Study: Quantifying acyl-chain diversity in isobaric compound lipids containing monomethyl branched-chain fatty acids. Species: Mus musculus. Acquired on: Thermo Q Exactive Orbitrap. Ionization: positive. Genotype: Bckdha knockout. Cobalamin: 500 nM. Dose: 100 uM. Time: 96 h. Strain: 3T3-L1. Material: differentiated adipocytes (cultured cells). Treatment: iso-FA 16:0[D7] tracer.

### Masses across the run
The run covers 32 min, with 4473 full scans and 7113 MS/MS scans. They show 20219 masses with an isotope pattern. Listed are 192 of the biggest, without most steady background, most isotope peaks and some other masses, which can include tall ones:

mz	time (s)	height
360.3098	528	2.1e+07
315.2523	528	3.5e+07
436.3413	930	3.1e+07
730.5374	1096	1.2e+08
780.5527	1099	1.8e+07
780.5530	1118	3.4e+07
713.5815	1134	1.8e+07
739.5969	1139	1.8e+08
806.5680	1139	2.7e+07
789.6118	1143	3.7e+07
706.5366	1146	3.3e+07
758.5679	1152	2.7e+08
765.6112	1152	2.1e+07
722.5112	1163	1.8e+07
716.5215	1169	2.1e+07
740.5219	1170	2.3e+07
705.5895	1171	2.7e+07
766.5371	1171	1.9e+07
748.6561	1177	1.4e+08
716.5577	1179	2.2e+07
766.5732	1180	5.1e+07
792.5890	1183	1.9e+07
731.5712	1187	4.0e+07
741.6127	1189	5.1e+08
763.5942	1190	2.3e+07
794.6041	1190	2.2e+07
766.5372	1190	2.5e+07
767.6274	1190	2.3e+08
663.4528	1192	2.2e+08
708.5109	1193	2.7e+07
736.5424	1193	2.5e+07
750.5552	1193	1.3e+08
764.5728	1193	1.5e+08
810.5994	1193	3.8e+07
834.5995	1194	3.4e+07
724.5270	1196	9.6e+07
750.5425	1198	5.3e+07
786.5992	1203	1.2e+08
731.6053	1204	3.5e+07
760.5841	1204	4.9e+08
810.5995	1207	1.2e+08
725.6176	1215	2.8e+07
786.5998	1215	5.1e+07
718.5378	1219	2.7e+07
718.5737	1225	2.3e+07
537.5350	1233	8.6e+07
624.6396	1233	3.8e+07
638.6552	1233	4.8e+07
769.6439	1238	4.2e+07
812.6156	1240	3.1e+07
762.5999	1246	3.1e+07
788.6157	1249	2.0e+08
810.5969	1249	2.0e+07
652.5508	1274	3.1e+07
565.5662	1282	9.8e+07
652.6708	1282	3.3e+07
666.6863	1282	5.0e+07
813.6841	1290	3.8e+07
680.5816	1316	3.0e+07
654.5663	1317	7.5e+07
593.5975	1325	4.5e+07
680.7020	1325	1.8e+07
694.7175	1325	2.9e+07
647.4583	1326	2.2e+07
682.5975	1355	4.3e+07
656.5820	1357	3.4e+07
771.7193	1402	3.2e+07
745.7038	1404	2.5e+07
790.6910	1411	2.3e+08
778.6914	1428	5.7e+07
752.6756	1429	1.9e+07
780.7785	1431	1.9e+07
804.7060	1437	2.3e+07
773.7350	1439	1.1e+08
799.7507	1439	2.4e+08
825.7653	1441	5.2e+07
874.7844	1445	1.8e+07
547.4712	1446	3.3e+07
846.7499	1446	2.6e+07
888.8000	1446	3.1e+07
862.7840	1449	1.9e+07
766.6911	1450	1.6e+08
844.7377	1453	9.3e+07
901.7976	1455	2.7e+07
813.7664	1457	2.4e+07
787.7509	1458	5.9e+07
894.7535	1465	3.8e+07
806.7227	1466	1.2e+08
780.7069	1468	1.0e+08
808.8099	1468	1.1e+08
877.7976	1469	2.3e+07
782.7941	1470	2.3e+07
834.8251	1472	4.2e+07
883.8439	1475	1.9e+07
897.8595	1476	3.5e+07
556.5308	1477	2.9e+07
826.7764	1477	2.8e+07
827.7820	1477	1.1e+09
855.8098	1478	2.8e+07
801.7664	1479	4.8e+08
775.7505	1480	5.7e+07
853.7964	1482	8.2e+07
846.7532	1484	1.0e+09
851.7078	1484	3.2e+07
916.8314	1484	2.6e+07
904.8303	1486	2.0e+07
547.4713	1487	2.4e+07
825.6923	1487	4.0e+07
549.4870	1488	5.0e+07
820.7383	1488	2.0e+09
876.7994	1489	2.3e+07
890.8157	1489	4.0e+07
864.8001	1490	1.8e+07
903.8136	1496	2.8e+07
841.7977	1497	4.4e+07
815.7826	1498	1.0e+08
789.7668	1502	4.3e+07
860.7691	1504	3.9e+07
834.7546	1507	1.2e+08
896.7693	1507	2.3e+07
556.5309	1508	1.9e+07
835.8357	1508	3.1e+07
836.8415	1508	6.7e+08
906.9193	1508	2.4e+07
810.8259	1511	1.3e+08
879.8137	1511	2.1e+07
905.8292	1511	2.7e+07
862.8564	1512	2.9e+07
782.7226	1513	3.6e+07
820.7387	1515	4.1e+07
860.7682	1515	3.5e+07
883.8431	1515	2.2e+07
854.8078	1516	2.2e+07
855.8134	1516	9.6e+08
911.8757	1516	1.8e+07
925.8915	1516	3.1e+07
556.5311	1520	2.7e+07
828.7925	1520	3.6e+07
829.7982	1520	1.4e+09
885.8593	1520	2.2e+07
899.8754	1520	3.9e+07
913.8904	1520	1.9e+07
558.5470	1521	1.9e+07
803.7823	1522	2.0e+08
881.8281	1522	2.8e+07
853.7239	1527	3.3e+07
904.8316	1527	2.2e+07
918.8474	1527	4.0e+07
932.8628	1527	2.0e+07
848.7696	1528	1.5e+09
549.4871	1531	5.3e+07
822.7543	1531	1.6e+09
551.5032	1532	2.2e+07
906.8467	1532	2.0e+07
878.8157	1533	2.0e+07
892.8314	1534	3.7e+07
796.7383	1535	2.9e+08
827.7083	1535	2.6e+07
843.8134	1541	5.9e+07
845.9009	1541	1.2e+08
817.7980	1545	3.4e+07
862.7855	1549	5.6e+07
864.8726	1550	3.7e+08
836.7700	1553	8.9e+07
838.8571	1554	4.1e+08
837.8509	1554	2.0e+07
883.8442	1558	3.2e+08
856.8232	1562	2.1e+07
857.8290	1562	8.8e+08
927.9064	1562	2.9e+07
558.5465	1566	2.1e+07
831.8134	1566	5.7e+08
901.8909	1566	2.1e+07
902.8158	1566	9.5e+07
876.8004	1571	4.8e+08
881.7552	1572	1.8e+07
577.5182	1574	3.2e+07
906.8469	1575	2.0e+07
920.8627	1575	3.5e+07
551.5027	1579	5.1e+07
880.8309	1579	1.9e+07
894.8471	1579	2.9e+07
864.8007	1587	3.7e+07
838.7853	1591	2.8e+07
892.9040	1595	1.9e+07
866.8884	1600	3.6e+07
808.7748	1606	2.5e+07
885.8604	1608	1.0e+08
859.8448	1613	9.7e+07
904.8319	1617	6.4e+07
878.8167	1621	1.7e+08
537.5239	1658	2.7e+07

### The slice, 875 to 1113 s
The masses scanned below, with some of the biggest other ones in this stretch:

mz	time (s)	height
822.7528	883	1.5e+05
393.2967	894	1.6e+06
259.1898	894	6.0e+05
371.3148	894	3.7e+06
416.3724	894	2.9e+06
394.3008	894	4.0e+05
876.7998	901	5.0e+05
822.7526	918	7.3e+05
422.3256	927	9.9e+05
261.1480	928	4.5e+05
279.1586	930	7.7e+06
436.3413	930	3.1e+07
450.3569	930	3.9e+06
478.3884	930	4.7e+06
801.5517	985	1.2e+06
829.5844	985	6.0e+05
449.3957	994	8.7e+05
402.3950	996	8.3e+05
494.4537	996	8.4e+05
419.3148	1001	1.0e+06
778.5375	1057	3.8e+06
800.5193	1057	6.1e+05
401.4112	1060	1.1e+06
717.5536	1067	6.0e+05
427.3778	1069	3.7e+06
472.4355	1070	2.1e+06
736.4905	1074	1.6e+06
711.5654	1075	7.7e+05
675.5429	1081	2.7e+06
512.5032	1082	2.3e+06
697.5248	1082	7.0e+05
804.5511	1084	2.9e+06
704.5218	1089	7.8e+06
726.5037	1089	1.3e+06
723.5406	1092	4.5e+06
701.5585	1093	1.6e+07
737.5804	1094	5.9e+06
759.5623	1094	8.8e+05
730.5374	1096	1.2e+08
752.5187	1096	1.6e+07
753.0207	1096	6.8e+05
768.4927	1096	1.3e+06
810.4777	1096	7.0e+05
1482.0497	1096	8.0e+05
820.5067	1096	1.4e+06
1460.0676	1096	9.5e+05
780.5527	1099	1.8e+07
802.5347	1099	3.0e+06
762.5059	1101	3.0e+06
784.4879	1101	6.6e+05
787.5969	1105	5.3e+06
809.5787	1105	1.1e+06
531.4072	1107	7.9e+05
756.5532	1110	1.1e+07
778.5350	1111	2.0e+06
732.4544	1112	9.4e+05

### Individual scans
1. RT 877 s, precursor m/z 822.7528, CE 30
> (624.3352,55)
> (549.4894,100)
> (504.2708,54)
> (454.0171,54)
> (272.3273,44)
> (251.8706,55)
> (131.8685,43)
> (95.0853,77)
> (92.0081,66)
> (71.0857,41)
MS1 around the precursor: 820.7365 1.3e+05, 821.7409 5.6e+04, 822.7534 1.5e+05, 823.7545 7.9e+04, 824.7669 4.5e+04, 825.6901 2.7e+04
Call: Tentative composition C51H100NO6+. Much of the strong signal is not assigned to this ion.

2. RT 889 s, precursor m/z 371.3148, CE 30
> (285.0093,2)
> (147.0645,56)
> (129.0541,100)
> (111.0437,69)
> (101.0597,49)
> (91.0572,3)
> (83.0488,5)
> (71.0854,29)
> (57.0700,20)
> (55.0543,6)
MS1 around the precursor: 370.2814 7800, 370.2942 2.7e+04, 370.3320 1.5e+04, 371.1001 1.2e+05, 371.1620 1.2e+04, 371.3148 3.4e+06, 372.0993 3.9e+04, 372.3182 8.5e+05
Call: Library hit: Di(2-ethylhexyl) adipate; C22H42O4; [M+H]+; CCCCC(CC)COC(=O)CCCCC(=O)OCC(CC)CCCC. Compound class: Fatty Acyls.
Peak assignments: 55.0543: C4H7+ | 57.0700: C4H9+ (*CCCC) | 71.0854: C5H11+ | 83.0488: C5H7O+ | 101.0597: C5H9O2+ | 111.0437: C6H7O2+ | 129.0541: C6H9O3+ | 147.0645: C6H11O4+

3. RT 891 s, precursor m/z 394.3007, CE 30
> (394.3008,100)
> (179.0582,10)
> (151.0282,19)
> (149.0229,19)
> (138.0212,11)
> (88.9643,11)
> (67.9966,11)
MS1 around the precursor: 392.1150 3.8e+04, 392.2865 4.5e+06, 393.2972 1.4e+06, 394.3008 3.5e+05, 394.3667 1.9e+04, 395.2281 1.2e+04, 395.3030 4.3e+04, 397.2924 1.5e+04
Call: The ion is C22H42NaO4+. What was isolated is the M+1 isotope of that ion.

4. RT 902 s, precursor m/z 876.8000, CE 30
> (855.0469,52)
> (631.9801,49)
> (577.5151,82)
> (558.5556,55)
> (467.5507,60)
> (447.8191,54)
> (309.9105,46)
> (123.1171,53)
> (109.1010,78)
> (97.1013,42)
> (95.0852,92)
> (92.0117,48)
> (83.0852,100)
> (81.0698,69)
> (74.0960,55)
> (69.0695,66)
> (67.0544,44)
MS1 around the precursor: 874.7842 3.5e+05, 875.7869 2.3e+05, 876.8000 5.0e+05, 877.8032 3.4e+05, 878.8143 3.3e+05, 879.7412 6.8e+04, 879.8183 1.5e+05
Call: The ion is C55H106NO6+. Confidence 0.96.
Peak assignments: 67.0544: C5H7+ | 69.0695: C5H9+ | 81.0698: C6H9+ | 83.0852: C6H11+ | 95.0852: C7H11+ | 97.1013: C7H13+ | 109.1010: C8H13+ | 123.1171: C9H15+

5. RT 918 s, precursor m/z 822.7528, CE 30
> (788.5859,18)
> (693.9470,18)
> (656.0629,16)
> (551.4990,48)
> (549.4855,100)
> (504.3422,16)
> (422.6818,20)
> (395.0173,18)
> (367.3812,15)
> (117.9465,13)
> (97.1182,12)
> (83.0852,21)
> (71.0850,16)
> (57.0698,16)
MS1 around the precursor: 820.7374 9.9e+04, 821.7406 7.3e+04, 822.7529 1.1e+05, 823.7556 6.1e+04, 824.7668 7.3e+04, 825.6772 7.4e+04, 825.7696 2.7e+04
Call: [M+NH4]+ of TG 48:1, C51H96O6 (rule-based lipid annotation).
Peak assignments: 57.0698: C4H9+ | 71.0850: C5H11+ | 83.0852: C6H11+ | 549.4855: C35H65O4+

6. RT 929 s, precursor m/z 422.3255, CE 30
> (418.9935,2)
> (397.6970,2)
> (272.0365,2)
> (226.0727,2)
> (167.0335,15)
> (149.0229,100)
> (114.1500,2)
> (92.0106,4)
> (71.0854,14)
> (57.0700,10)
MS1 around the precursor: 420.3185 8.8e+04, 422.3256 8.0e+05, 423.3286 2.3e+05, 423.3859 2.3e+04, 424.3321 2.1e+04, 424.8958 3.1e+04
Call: Ion C25H44NO4+, likely [M+NH4]+ of C25H40O4; structure open. Confidence 0.94. Likely class: Benzene and substituted derivatives.
Peak assignments: 57.0700: C4H9+ | 71.0854: C5H11+ | 149.0229: C8H5O3+ | 167.0335: C8H7O4+

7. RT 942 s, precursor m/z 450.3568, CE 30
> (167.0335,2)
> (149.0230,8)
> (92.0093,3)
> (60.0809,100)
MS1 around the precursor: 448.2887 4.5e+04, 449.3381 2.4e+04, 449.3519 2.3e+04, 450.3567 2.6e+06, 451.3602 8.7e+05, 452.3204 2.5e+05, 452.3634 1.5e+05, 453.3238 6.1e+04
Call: The ion is C27H48NO4+. Confidence 0.97.
Peak assignments: 60.0809: C3H10N+ | 149.0230: C8H5O3+

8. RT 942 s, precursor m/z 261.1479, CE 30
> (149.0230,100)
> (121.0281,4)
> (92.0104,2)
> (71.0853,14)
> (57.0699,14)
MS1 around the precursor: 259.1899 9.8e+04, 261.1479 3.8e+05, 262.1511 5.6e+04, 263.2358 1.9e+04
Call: The ion is C16H21O3+. Confidence 1.00. Likely class: Benzene and substituted derivatives.
Peak assignments: 57.0699: C4H9+ | 71.0853: C5H11+ | 149.0230: C8H5O3+

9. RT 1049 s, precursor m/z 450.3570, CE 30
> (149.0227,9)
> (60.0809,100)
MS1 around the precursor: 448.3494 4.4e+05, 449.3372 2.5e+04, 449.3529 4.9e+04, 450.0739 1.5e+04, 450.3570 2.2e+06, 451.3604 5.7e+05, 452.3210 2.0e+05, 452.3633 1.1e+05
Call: Tentative composition C27H48NO4+. Confidence 0.56.
Peak assignments: 60.0809: C3H10N+ | 149.0227: C8H5O3+

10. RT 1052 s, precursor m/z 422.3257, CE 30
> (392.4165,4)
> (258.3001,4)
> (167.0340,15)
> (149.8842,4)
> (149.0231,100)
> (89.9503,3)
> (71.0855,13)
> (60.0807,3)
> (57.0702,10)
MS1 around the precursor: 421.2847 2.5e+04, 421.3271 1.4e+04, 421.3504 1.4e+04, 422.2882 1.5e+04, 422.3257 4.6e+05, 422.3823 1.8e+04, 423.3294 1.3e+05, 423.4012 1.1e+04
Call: Ion C25H44NO4+, likely [M+NH4]+ of C25H40O4; structure open. Confidence 0.94. Likely class: Benzene and substituted derivatives.
Peak assignments: 57.0702: C4H9+ | 71.0855: C5H11+ | 149.0231: C8H5O3+ | 167.0340: C8H7O4+

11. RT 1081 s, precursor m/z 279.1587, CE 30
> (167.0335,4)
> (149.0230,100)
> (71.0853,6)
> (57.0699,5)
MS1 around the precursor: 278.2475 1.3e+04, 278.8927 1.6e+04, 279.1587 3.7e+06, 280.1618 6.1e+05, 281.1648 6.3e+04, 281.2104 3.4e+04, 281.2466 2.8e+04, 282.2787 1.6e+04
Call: Tentatively MEHP, CCCCC(CC)COC(=O)c1ccccc1C(=O)O (C16H22O4, [M+H]+). Confidence 0.66. Likely class: Benzene and substituted derivatives.
Structure candidates for C16H22O4 [M+H]+, most likely first: MEHP, CCCCC(CC)COC(=O)c1ccccc1C(=O)O, p=0.66 | Octyl hydrogen phthalate, CCCCCCCCOC(=O)c1ccccc1C(=O)O, p=0.04 | other, p=0.30
Peak assignments: 57.0699: C4H9+ | 71.0853: C5H11+ | 149.0230: C8H5O3+

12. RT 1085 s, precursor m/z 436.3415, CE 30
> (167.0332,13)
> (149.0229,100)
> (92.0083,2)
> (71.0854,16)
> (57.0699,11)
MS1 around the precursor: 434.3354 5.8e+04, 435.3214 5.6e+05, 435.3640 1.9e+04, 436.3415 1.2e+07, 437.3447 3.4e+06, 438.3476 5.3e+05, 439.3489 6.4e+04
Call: Ion C26H46NO4+, likely [M+NH4]+ of C26H42O4; structure open. Confidence 0.93. Likely class: Benzene and substituted derivatives.
Structure candidates for C26H42O4 [M+NH4]+, most likely first: Dinonyl phthalate, CCCCCCCCCOC(=O)c1ccccc1C(=O)OCCCCCCCCC, p=0.11 | Octyl decyl phthalate, CCCCCCCCCCOC(=O)c1ccccc1C(=O)OCCCCCCCC, p=0.05 | 1-O-heptyl 2-O-undecyl benzene-1,2-dicarboxylate, CCCCCCCCCCCOC(=O)c1ccccc1C(=O)OCCCCCCC, p=0.04 | bis(2-ethylheptyl) benzene-1,2-dicarboxylate, CCCCCC(CC)COC(=O)c1ccccc1C(=O)OCC(CC)CCCCC, p=0.03 | other, p=0.77
Peak assignments: 57.0699: C4H9+ | 71.0854: C5H11+ | 149.0229: C8H5O3+ | 167.0332: C8H7O4+

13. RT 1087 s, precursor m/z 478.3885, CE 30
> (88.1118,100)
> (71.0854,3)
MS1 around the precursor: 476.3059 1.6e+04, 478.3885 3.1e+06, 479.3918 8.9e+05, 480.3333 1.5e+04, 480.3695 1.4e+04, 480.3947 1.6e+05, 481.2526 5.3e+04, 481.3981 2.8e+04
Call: Tentative composition C29H52NO4+. Confidence 0.74.
Peak assignments: 88.1118: C5H14N+

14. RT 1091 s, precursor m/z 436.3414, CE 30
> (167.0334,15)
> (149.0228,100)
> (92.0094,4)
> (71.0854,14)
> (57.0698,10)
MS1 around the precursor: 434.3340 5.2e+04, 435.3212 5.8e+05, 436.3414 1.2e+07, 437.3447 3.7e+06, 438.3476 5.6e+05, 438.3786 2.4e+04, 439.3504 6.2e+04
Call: Ion C26H46NO4+, likely [M+NH4]+ of C26H42O4; structure open. Confidence 0.93. Likely class: Benzene and substituted derivatives.
Structure candidates for C26H42O4 [M+NH4]+, most likely first: Dinonyl phthalate, CCCCCCCCCOC(=O)c1ccccc1C(=O)OCCCCCCCCC, p=0.11 | Octyl decyl phthalate, CCCCCCCCCCOC(=O)c1ccccc1C(=O)OCCCCCCCC, p=0.05 | 1-O-heptyl 2-O-undecyl benzene-1,2-dicarboxylate, CCCCCCCCCCCOC(=O)c1ccccc1C(=O)OCCCCCCC, p=0.04 | bis(2-ethylheptyl) benzene-1,2-dicarboxylate, CCCCCC(CC)COC(=O)c1ccccc1C(=O)OCC(CC)CCCCC, p=0.03 | other, p=0.77
Peak assignments: 57.0698: C4H9+ | 71.0854: C5H11+ | 149.0228: C8H5O3+ | 167.0334: C8H7O4+

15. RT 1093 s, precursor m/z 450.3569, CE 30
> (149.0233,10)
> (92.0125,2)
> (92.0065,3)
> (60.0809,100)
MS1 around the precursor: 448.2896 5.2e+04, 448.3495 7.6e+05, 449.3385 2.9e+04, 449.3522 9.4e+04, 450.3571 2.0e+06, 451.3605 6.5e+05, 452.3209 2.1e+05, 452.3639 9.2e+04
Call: The ion is C27H48NO4+. Confidence 0.97.
Peak assignments: 60.0809: C3H10N+ | 149.0233: C8H5O3+

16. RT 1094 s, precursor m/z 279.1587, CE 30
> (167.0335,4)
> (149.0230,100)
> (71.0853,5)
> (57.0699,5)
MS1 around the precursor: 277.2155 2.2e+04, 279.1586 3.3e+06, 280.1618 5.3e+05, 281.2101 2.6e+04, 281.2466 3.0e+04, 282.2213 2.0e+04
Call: Tentatively MEHP, CCCCC(CC)COC(=O)c1ccccc1C(=O)O (C16H22O4, [M+H]+). Confidence 0.66. Likely class: Benzene and substituted derivatives.
Structure candidates for C16H22O4 [M+H]+, most likely first: MEHP, CCCCC(CC)COC(=O)c1ccccc1C(=O)O, p=0.66 | Octyl hydrogen phthalate, CCCCCCCCOC(=O)c1ccccc1C(=O)O, p=0.04 | other, p=0.30
Peak assignments: 57.0699: C4H9+ | 71.0853: C5H11+ | 149.0230: C8H5O3+

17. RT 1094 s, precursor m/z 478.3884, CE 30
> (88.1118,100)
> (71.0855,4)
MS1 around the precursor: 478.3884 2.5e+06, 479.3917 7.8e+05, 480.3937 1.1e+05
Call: Tentative composition C29H52NO4+. Confidence 0.74.
Peak assignments: 71.0855: C5H11+ | 88.1118: C5H14N+

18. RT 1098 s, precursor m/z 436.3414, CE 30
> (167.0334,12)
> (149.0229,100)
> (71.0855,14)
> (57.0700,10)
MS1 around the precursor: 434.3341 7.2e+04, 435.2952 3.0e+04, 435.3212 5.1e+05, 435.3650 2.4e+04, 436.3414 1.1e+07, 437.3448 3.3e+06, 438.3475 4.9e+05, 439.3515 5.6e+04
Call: Ion C26H46NO4+, likely [M+NH4]+ of C26H42O4; structure open. Confidence 0.93. Likely class: Benzene and substituted derivatives.
Structure candidates for C26H42O4 [M+NH4]+, most likely first: Dinonyl phthalate, CCCCCCCCCOC(=O)c1ccccc1C(=O)OCCCCCCCCC, p=0.11 | Octyl decyl phthalate, CCCCCCCCCCOC(=O)c1ccccc1C(=O)OCCCCCCCC, p=0.05 | 1-O-heptyl 2-O-undecyl benzene-1,2-dicarboxylate, CCCCCCCCCCCOC(=O)c1ccccc1C(=O)OCCCCCCC, p=0.04 | bis(2-ethylheptyl) benzene-1,2-dicarboxylate, CCCCCC(CC)COC(=O)c1ccccc1C(=O)OCC(CC)CCCCC, p=0.03 | other, p=0.77
Peak assignments: 57.0700: C4H9+ | 71.0855: C5H11+ | 149.0229: C8H5O3+ | 167.0334: C8H7O4+

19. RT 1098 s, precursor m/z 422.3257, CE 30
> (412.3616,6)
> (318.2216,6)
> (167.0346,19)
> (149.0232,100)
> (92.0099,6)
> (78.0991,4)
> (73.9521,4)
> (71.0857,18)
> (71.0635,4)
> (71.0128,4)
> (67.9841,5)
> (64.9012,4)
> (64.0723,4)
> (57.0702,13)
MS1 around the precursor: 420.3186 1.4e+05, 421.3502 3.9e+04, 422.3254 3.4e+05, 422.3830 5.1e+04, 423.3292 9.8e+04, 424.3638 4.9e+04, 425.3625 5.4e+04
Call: Ion C25H44NO4+, likely [M+NH4]+ of C25H40O4; structure open. Confidence 0.92. Likely class: Benzene and substituted derivatives.
Peak assignments: 57.0702: C4H9+ | 71.0128: C3H3O2+ | 71.0857: C5H11+ | 149.0232: C8H5O3+

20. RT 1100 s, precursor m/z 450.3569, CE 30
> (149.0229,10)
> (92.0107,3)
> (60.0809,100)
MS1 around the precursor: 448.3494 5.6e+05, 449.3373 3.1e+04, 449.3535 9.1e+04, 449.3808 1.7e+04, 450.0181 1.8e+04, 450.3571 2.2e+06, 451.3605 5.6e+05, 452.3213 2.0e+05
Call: The ion is C27H48NO4+. A better scan would help confirm this. Confidence 0.95.
Peak assignments: 60.0809: C3H10N+ | 149.0229: C8H5O3+

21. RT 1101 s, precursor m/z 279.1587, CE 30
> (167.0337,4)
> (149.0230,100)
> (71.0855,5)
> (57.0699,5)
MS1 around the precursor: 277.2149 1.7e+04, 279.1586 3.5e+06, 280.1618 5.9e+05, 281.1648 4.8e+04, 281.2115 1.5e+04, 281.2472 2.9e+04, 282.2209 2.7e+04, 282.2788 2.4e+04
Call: Tentatively MEHP, CCCCC(CC)COC(=O)c1ccccc1C(=O)O (C16H22O4, [M+H]+). Confidence 0.66. Likely class: Benzene and substituted derivatives.
Structure candidates for C16H22O4 [M+H]+, most likely first: MEHP, CCCCC(CC)COC(=O)c1ccccc1C(=O)O, p=0.66 | Octyl hydrogen phthalate, CCCCCCCCOC(=O)c1ccccc1C(=O)O, p=0.04 | other, p=0.30
Peak assignments: 57.0699: C4H9+ | 71.0855: C5H11+ | 149.0230: C8H5O3+

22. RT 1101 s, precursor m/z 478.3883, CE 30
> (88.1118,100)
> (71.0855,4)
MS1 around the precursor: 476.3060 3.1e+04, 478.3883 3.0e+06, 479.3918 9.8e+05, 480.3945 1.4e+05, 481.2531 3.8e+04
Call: Tentative composition C29H52NO4+. Confidence 0.74.
Peak assignments: 88.1118: C5H14N+

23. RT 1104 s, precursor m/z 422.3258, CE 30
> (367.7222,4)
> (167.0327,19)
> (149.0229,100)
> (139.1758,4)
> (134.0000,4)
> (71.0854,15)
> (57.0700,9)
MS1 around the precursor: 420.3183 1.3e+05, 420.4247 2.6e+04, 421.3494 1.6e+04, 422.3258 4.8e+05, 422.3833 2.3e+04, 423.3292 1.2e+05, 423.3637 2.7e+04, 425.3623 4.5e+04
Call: Ion C25H44NO4+, likely [M+NH4]+ of C25H40O4; structure open. Confidence 0.94. Likely class: Benzene and substituted derivatives.
Peak assignments: 57.0700: C4H9+ | 71.0854: C5H11+ | 149.0229: C8H5O3+ | 167.0327: C8H7O4+

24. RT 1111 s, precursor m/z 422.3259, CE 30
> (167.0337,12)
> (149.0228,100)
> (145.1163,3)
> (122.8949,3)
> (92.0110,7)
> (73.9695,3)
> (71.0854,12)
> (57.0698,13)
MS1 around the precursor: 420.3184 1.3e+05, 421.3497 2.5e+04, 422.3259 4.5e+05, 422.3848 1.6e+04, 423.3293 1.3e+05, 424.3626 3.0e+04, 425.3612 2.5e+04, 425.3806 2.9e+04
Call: Ion C25H44NO4+, likely [M+NH4]+ of C25H40O4; structure open. Confidence 0.94. Likely class: Benzene and substituted derivatives.
Peak assignments: 57.0698: C4H9+ | 71.0854: C5H11+ | 149.0228: C8H5O3+ | 167.0337: C8H7O4+

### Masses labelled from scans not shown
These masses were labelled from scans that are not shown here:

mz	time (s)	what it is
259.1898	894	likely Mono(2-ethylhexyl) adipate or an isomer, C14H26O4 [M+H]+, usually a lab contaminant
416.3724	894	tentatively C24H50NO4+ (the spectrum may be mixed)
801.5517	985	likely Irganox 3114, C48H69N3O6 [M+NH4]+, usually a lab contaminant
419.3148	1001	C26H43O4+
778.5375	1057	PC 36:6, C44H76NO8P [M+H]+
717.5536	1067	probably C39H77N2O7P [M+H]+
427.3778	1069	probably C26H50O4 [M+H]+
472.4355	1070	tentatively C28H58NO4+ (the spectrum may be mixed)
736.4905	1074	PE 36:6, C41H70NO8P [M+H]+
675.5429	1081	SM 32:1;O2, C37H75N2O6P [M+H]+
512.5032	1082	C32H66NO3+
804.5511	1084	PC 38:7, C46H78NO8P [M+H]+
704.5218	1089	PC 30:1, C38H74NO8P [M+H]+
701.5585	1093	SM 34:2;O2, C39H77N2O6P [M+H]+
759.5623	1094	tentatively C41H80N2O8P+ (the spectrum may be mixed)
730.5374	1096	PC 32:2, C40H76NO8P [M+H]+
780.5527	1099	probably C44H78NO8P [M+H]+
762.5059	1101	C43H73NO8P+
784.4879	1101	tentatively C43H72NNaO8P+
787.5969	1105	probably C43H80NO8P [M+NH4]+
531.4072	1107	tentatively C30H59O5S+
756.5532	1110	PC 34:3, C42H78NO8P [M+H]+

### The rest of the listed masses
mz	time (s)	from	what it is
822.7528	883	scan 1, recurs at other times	tentatively C51H100NO6+ (the spectrum may be mixed) (perhaps background, or a peak's tail)
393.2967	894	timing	probably [M+Na]+ of the molecule that gives 371.3148 (putatively Di(2-ethylhexyl) adipate), usually a lab contaminant
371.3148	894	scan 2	putatively Di(2-ethylhexyl) adipate, C22H42O4 [M+H]+, usually a lab contaminant
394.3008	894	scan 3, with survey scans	probably an isotope peak of 393.2967
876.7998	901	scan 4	C55H106NO6+
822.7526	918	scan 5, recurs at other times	TG 48:1, C51H96O6 [M+NH4]+ (perhaps background, or a peak's tail)
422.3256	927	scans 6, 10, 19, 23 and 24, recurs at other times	probably C25H40O4 [M+NH4]+ (perhaps background, or a peak's tail)
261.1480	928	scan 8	C16H21O3+
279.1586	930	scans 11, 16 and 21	tentatively MEHP, C16H22O4 [M+H]+, usually a lab contaminant
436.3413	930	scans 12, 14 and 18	probably C26H42O4 [M+NH4]+
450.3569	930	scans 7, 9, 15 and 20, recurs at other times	C27H48NO4+ (perhaps background, or a peak's tail)
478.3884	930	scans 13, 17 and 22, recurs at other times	tentatively C29H52NO4+ (perhaps background, or a peak's tail)
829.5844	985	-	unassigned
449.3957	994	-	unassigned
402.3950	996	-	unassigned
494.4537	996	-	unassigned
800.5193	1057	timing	probably [M+Na]+ of the molecule that gives 778.5375 (PC 36:6)
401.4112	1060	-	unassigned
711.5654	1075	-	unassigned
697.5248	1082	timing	probably [M+Na]+ of the molecule that gives 675.5429 (SM 32:1;O2)
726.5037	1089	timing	probably [M+Na]+ of the molecule that gives 704.5218 (PC 30:1)
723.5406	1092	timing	probably [M+Na]+ of the molecule that gives 701.5585 (SM 34:2;O2)
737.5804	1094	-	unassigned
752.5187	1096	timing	probably [M+Na]+ of the molecule that gives 730.5374 (PC 32:2)
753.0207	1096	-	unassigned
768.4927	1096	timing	probably [M+K]+ of the molecule that gives 730.5374 (PC 32:2)
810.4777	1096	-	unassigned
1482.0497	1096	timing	probably [2M+Na]+ of the molecule that gives 730.5374 (PC 32:2)
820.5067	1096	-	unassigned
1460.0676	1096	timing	probably [2M+H]+ of the molecule that gives 730.5374 (PC 32:2)
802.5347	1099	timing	probably [M+Na]+ of the molecule that gives 780.5527 (C44H78NO8P)
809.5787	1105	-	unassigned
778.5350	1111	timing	probably [M+Na]+ of the molecule that gives 756.5532 (PC 34:3)
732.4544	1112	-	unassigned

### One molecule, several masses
- At 894 s, 2 masses probably come from one molecule, putatively Di(2-ethylhexyl) adipate (C22H42O4), usually a lab contaminant: 371.3148 [M+H]+ and 393.2967 [M+Na]+.
- At 1057 s, 2 masses probably come from one molecule, PC 36:6 (C44H76NO8P): 778.5375 [M+H]+ and 800.5193 [M+Na]+.
- At 1081 s, 2 masses probably come from one molecule, SM 32:1;O2 (C37H75N2O6P): 675.5429 [M+H]+ and 697.5248 [M+Na]+.
- At 1089 s, 2 masses probably come from one molecule, PC 30:1 (C38H74NO8P): 704.5218 [M+H]+ and 726.5037 [M+Na]+.
- At 1093 s, 2 masses probably come from one molecule, SM 34:2;O2 (C39H77N2O6P): 701.5585 [M+H]+ and 723.5406 [M+Na]+.
- At 1096 s, 5 masses probably come from one molecule, PC 32:2 (C40H76NO8P): 730.5374 [M+H]+, 752.5187 [M+Na]+, 768.4927 [M+K]+, 1460.0676 [2M+H]+ and 1482.0497 [2M+Na]+.
- At 1099 s, 2 masses probably come from one molecule, C44H78NO8P: 780.5527 [M+H]+ and 802.5347 [M+Na]+.
- At 1110 s, 2 masses probably come from one molecule, PC 34:3 (C42H78NO8P): 756.5532 [M+H]+ and 778.5350 [M+Na]+.